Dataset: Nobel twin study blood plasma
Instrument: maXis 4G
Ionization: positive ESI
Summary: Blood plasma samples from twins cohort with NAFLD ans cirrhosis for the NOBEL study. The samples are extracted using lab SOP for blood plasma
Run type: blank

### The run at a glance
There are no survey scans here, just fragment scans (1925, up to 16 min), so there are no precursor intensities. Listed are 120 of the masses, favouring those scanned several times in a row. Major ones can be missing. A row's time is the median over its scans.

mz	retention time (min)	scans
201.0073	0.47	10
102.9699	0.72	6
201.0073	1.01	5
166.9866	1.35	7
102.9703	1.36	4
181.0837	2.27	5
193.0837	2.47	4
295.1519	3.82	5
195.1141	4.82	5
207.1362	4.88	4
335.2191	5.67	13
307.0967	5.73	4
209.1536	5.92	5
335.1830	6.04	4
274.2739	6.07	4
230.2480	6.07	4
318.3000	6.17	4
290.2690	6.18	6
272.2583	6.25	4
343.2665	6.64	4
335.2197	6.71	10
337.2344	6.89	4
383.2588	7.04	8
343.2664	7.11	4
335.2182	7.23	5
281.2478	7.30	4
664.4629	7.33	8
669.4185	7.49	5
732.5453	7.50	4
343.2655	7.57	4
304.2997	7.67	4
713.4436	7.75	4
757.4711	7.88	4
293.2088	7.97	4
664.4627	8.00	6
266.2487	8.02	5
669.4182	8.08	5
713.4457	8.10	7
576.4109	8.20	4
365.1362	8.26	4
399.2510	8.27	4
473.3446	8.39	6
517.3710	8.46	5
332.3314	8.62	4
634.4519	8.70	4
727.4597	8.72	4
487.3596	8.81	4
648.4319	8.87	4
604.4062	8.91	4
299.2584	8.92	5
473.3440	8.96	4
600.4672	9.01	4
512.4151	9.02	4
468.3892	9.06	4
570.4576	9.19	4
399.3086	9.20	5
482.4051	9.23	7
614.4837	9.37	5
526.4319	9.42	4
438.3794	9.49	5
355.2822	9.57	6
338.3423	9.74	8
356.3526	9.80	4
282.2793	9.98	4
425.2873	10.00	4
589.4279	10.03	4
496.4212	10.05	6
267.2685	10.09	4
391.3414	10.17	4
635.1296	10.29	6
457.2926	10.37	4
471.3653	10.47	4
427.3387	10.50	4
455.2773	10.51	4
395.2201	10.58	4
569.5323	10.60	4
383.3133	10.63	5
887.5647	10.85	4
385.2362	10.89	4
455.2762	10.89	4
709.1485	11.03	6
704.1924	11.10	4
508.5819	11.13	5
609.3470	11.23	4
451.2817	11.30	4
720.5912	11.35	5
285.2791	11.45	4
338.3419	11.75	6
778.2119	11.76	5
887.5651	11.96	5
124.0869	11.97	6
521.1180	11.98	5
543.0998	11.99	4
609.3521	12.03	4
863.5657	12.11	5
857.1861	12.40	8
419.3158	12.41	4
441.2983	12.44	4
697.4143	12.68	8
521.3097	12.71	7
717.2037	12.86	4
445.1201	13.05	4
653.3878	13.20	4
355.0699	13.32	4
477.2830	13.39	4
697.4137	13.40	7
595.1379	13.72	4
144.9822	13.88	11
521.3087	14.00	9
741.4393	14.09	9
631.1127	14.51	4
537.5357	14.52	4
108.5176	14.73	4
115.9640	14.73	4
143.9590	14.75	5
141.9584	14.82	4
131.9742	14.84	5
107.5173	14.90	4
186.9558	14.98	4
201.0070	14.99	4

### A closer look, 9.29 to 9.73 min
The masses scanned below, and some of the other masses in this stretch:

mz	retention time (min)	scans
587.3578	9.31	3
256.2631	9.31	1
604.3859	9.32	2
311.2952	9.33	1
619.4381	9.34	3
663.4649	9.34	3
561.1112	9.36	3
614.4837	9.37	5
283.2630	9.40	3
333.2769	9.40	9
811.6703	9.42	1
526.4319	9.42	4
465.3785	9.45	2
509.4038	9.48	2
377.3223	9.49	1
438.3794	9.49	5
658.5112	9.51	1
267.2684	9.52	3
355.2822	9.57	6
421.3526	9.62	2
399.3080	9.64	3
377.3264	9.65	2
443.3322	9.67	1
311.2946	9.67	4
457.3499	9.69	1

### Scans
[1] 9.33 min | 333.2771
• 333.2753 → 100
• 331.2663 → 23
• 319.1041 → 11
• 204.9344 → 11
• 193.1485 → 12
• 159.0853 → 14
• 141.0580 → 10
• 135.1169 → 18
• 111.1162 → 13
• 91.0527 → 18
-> Low-mass fragments fit 135.1169 C10H15+, 111.1162 C8H15+. No formula scored well. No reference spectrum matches.

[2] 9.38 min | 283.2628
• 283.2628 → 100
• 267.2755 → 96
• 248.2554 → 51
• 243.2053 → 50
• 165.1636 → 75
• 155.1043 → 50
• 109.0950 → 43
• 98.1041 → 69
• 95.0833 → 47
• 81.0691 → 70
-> Best ion formula, uncertain: C18H35O2+. Much of the strong signal is not assigned to this ion.

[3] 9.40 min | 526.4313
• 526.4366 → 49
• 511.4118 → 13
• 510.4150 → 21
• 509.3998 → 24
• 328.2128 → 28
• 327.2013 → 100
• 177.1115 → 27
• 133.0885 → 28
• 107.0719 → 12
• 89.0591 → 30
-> Best ion formula, uncertain: C27H60NO8+. Estimated probability 0.57.
Annotated peaks:
- m/z 327.2013 C14H31O8+
- m/z 526.4366 C27H60NO8+ precursor

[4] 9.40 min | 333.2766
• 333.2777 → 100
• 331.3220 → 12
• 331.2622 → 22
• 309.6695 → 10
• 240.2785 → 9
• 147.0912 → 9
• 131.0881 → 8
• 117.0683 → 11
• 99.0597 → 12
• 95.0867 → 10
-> Best ion formula, uncertain: C20H38NaO2+.

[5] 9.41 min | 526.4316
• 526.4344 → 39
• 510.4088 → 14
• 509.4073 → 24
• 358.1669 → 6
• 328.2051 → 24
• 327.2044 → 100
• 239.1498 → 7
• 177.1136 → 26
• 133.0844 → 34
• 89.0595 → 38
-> Best ion formula, uncertain: C27H60NO8+.

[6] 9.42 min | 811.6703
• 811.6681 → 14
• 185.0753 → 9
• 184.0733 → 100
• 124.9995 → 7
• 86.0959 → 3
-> [M+H]+ of SM 42:3;O2, C47H91N2O6P (rule-based lipid annotation).
Annotated peaks:
- m/z 124.9995 C2H6O4P+
- m/z 184.0733 C5H15NO4P+
- m/z 811.6681 C47H92N2O6P+ precursor

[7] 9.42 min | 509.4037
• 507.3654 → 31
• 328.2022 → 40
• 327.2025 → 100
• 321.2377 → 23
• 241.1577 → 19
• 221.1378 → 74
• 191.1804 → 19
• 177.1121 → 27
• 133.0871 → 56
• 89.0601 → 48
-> Best ion formula, uncertain: C27H57O8+.

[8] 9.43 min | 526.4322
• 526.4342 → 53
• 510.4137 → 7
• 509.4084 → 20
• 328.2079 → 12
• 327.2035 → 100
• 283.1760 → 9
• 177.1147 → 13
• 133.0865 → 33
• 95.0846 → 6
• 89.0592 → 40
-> Low-mass fragments fit 133.0865 C6H13O3+, 89.0592 C4H9O2+. Commonly read as 133.0865 (polyethylene glycol unit), 89.0592 (polyethylene glycol unit), though other structures fit. No formula scored well. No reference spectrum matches.

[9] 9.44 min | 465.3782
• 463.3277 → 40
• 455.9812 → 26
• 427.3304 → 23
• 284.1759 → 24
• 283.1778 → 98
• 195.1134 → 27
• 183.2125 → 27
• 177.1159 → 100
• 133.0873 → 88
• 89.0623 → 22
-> Best ion formula, uncertain: C25H53O7+. Much of the strong signal is not assigned to this ion.

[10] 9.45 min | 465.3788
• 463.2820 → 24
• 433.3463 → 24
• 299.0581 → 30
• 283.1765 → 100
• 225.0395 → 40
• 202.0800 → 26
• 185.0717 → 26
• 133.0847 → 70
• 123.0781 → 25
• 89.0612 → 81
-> Best ion formula, uncertain: C25H53O7+. Much of the strong signal is not assigned to this ion.

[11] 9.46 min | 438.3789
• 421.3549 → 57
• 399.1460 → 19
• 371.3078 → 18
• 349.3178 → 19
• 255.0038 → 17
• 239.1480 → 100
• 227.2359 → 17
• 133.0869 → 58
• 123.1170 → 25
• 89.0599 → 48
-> Best ion formula, uncertain: C23H52NO6+.

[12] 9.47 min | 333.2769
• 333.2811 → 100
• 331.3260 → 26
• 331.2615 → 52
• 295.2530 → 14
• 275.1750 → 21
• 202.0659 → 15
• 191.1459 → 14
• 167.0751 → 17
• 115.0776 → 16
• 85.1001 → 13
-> No formula scored well. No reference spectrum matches.

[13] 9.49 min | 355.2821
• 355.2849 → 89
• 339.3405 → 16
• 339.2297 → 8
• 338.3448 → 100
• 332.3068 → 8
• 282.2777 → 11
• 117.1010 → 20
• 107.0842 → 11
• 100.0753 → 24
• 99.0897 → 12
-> Best ion formula, uncertain: C21H39O4+. A better scan would help confirm this. Much of the strong signal is not assigned to this ion.

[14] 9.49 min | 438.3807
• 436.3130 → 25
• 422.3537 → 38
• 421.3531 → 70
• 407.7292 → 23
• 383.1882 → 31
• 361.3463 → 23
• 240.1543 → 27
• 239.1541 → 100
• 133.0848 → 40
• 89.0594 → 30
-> Neutral losses: NH3 to 421.3531. Low-mass fragments fit 89.0594 C4H9O2+. Commonly read as 89.0594 (polyethylene glycol unit), though other structures fit. No formula scored well. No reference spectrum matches.

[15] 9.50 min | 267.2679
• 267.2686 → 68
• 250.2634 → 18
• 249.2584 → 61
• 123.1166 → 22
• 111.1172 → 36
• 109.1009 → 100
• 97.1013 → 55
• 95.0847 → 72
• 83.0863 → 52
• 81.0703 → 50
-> Composition C18H35O+; not identified further. Estimated probability 1.00.
Annotated peaks:
- m/z 81.0703 C6H9+
- m/z 83.0863 C6H11+
- m/z 95.0847 C7H11+
- m/z 97.1013 C7H13+
- m/z 109.1009 C8H13+
- m/z 111.1172 C8H15+
- m/z 123.1166 C9H15+
- m/z 249.2584 C18H33+ (loss of H2O)
- m/z 267.2686 C18H35O+ precursor

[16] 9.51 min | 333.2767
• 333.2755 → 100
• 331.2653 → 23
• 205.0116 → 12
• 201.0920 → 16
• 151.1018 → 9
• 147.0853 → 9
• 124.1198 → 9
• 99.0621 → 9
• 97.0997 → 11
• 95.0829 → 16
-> Best ion formula, uncertain: C20H38NaO2+.

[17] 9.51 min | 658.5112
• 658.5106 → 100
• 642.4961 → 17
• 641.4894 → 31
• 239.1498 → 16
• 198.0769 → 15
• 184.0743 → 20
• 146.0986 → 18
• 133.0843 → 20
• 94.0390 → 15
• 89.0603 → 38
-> Low-mass fragments fit 89.0603 C4H9O2+. Commonly read as 89.0603 (polyethylene glycol unit), though other structures fit. No formula scored well. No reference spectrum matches.

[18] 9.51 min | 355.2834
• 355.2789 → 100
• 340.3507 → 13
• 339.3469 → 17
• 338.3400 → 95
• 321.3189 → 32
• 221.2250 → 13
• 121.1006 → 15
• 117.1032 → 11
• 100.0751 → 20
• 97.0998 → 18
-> Low-mass fragments fit 121.1006 C9H13+. No formula scored well. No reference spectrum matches.

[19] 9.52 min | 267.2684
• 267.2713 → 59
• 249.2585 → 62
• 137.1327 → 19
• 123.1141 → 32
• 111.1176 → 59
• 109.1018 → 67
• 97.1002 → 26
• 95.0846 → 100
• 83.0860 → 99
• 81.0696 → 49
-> Neutral losses: H2O to 249.2585. Candidate ion formulas, none certain: C18H35O+ 0.96. Assuming C18H35O+: peaks explained: 249.2585 C18H33+, 137.1327 C10H17+, 111.1176 C8H15+, 109.1018 C8H13+, 97.1002 C7H13+, 95.0846 C7H11+, 83.0860 C6H11+, 81.0696 C6H9+. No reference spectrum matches.

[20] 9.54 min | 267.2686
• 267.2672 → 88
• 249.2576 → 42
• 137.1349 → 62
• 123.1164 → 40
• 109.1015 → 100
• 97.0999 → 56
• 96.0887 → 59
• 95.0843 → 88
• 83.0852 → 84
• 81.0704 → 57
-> Composition C18H35O+; not identified further. A better scan would help confirm this.

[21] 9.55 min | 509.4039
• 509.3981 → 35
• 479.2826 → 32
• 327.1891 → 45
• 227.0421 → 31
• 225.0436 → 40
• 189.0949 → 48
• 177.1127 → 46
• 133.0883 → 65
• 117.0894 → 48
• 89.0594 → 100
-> Low-mass fragments fit 89.0594 C4H9O2+. Commonly read as 89.0594 (polyethylene glycol unit), though other structures fit. No formula scored well. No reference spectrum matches.

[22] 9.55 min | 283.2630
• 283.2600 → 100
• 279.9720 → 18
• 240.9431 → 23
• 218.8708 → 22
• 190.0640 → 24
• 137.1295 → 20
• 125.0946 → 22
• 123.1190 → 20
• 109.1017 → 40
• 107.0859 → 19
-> Low-mass fragments fit 109.1017 C8H13+. No formula scored well. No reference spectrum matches.

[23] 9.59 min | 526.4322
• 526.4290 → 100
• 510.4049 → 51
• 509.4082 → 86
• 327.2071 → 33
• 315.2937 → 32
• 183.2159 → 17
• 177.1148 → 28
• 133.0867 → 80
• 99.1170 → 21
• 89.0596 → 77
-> Best ion formula, uncertain: C27H60NO8+. This spectrum alone may not be enough to confirm it.

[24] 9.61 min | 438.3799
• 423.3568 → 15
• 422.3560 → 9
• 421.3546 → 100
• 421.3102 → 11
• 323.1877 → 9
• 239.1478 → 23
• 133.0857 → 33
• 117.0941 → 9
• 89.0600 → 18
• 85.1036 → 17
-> Best ion formula, uncertain: C23H52NO6+. Another ion of the same compound would help confirm this. Estimated probability 0.72.
Annotated peaks:
- m/z 239.1478 C10H23O6+
- m/z 421.3546 C23H49O6+ (loss of NH3)

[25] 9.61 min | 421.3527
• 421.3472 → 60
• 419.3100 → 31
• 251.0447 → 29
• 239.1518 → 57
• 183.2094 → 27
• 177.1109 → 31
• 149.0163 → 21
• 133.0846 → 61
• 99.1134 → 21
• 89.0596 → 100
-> Low-mass fragments fit 89.0596 C4H9O2+. Commonly read as 89.0596 (polyethylene glycol unit), though other structures fit. No formula scored well. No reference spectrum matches.

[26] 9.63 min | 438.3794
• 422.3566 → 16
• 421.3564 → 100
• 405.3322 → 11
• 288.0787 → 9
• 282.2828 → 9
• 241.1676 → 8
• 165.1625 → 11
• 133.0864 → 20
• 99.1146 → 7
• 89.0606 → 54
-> Best ion formula, uncertain: C23H52NO6+. Another ion of the same compound would help confirm this.

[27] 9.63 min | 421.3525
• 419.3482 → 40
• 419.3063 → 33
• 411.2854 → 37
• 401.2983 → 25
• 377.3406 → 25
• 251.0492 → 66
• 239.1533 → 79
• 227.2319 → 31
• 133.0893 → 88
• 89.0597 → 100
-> Best ion formula, uncertain: C23H49O6+. A better scan would help confirm this. Much of the strong signal is not assigned to this ion.

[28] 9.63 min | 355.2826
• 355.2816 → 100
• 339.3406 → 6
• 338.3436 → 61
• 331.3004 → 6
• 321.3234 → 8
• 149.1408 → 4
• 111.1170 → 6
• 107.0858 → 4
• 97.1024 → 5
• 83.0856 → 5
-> Low-mass fragments fit 111.1170 C8H15+, 107.0858 C8H11+, 83.0856 C6H11+. No formula scored well. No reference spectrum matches.

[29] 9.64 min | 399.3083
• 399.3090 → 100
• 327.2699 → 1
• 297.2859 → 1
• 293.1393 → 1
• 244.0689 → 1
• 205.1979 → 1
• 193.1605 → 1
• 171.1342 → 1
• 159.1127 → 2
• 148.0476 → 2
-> No formula scored well. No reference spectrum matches.

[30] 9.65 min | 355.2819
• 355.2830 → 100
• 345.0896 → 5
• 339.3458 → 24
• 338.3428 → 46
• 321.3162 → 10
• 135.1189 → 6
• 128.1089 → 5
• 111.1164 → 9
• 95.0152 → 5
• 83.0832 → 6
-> Low-mass fragments fit 111.1164 C8H15+. No formula scored well. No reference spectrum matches.

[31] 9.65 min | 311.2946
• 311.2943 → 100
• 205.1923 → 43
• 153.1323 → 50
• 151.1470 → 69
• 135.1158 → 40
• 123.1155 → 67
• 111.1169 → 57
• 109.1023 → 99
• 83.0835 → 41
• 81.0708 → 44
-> Composition C20H39O2+; not identified further.

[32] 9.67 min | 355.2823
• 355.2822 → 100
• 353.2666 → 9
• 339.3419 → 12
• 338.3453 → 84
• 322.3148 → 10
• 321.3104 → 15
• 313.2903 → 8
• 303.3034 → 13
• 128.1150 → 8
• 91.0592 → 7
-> No formula scored well. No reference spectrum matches.

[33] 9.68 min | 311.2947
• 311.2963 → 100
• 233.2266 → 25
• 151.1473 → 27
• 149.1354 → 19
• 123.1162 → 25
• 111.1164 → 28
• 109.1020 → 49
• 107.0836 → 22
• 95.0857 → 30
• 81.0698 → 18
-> Composition C20H39O2+; not identified further. Estimated probability 1.00.
Annotated peaks:
- m/z 81.0698 C6H9+
- m/z 95.0857 C7H11+
- m/z 109.1020 C8H13+
- m/z 111.1164 C8H15+
- m/z 123.1162 C9H15+
- m/z 151.1473 C11H19+
- m/z 233.2266 C17H29+
- m/z 311.2963 C20H39O2+ precursor

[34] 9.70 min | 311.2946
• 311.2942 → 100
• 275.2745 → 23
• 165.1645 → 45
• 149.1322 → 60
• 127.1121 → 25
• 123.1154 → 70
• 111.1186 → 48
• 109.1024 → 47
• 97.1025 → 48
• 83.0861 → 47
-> Composition C20H39O2+; not identified further.

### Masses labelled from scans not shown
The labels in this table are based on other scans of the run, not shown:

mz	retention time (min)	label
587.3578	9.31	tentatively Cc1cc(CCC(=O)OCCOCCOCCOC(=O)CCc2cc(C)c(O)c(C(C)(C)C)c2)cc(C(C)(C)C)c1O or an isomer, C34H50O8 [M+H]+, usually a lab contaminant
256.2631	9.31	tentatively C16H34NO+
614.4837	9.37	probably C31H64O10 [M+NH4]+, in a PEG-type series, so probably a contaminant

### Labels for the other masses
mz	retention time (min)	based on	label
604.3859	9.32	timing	probably [M+NH4]+ of the molecule that gives 587.3578 (C34H50O8), usually a lab contaminant
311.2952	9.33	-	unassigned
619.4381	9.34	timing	probably [M+Na]+ of the molecule that gives 614.4837 (C31H64O10), in a PEG-type series, so probably a contaminant
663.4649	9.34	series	likely an ethoxylated polymer, in a series 44.026 Da apart in neutral mass
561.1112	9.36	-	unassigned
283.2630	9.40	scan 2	tentatively C18H35O2+ (the spectrum may be mixed)
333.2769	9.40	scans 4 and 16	tentatively C20H38NaO2+
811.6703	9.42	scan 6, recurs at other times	SM 42:3;O2, C47H91N2O6P [M+H]+ (perhaps background, or a peak's tail)
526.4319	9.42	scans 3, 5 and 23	tentatively C27H60NO8+, in a PEG-type series, so probably a contaminant
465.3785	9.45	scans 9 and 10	tentatively C25H53O7+ (the spectrum may be mixed)
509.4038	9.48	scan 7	tentatively C27H57O8+
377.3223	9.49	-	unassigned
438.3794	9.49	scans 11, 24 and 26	tentatively C23H52NO6+, in a PEG-type series, so probably a contaminant
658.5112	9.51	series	likely an ethoxylated polymer, in a series 44.026 Da apart in neutral mass
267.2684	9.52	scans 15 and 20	C18H35O+
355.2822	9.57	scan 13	tentatively C21H39O4+ (the spectrum may be mixed), in a PEG-type series, so probably a contaminant
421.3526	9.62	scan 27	tentatively C23H49O6+ (the spectrum may be mixed)
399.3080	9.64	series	likely an ethoxylated polymer, in a series 44.026 Da apart in neutral mass
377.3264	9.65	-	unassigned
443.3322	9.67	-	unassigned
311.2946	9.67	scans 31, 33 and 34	probably C20H39O2+
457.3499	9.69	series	likely an ethoxylated polymer, in a series 44.026 Da apart in neutral mass

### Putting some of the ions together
- At 9.31 min, 2 masses probably come from one molecule, tentatively Cc1cc(CCC(=O)OCCOCCOCCOC(=O)CCc2cc(C)c(O)c(C(C)(C)C)c2)cc(C(C)(C)C)c1O or an isomer (C34H50O8), usually a lab contaminant: 587.3578 [M+H]+ and 604.3859 [M+NH4]+.
- At 9.37 min, 2 masses probably come from one molecule, C31H64O10, in a PEG-type series, so probably a contaminant: 614.4837 [M+NH4]+ and 619.4381 [M+Na]+.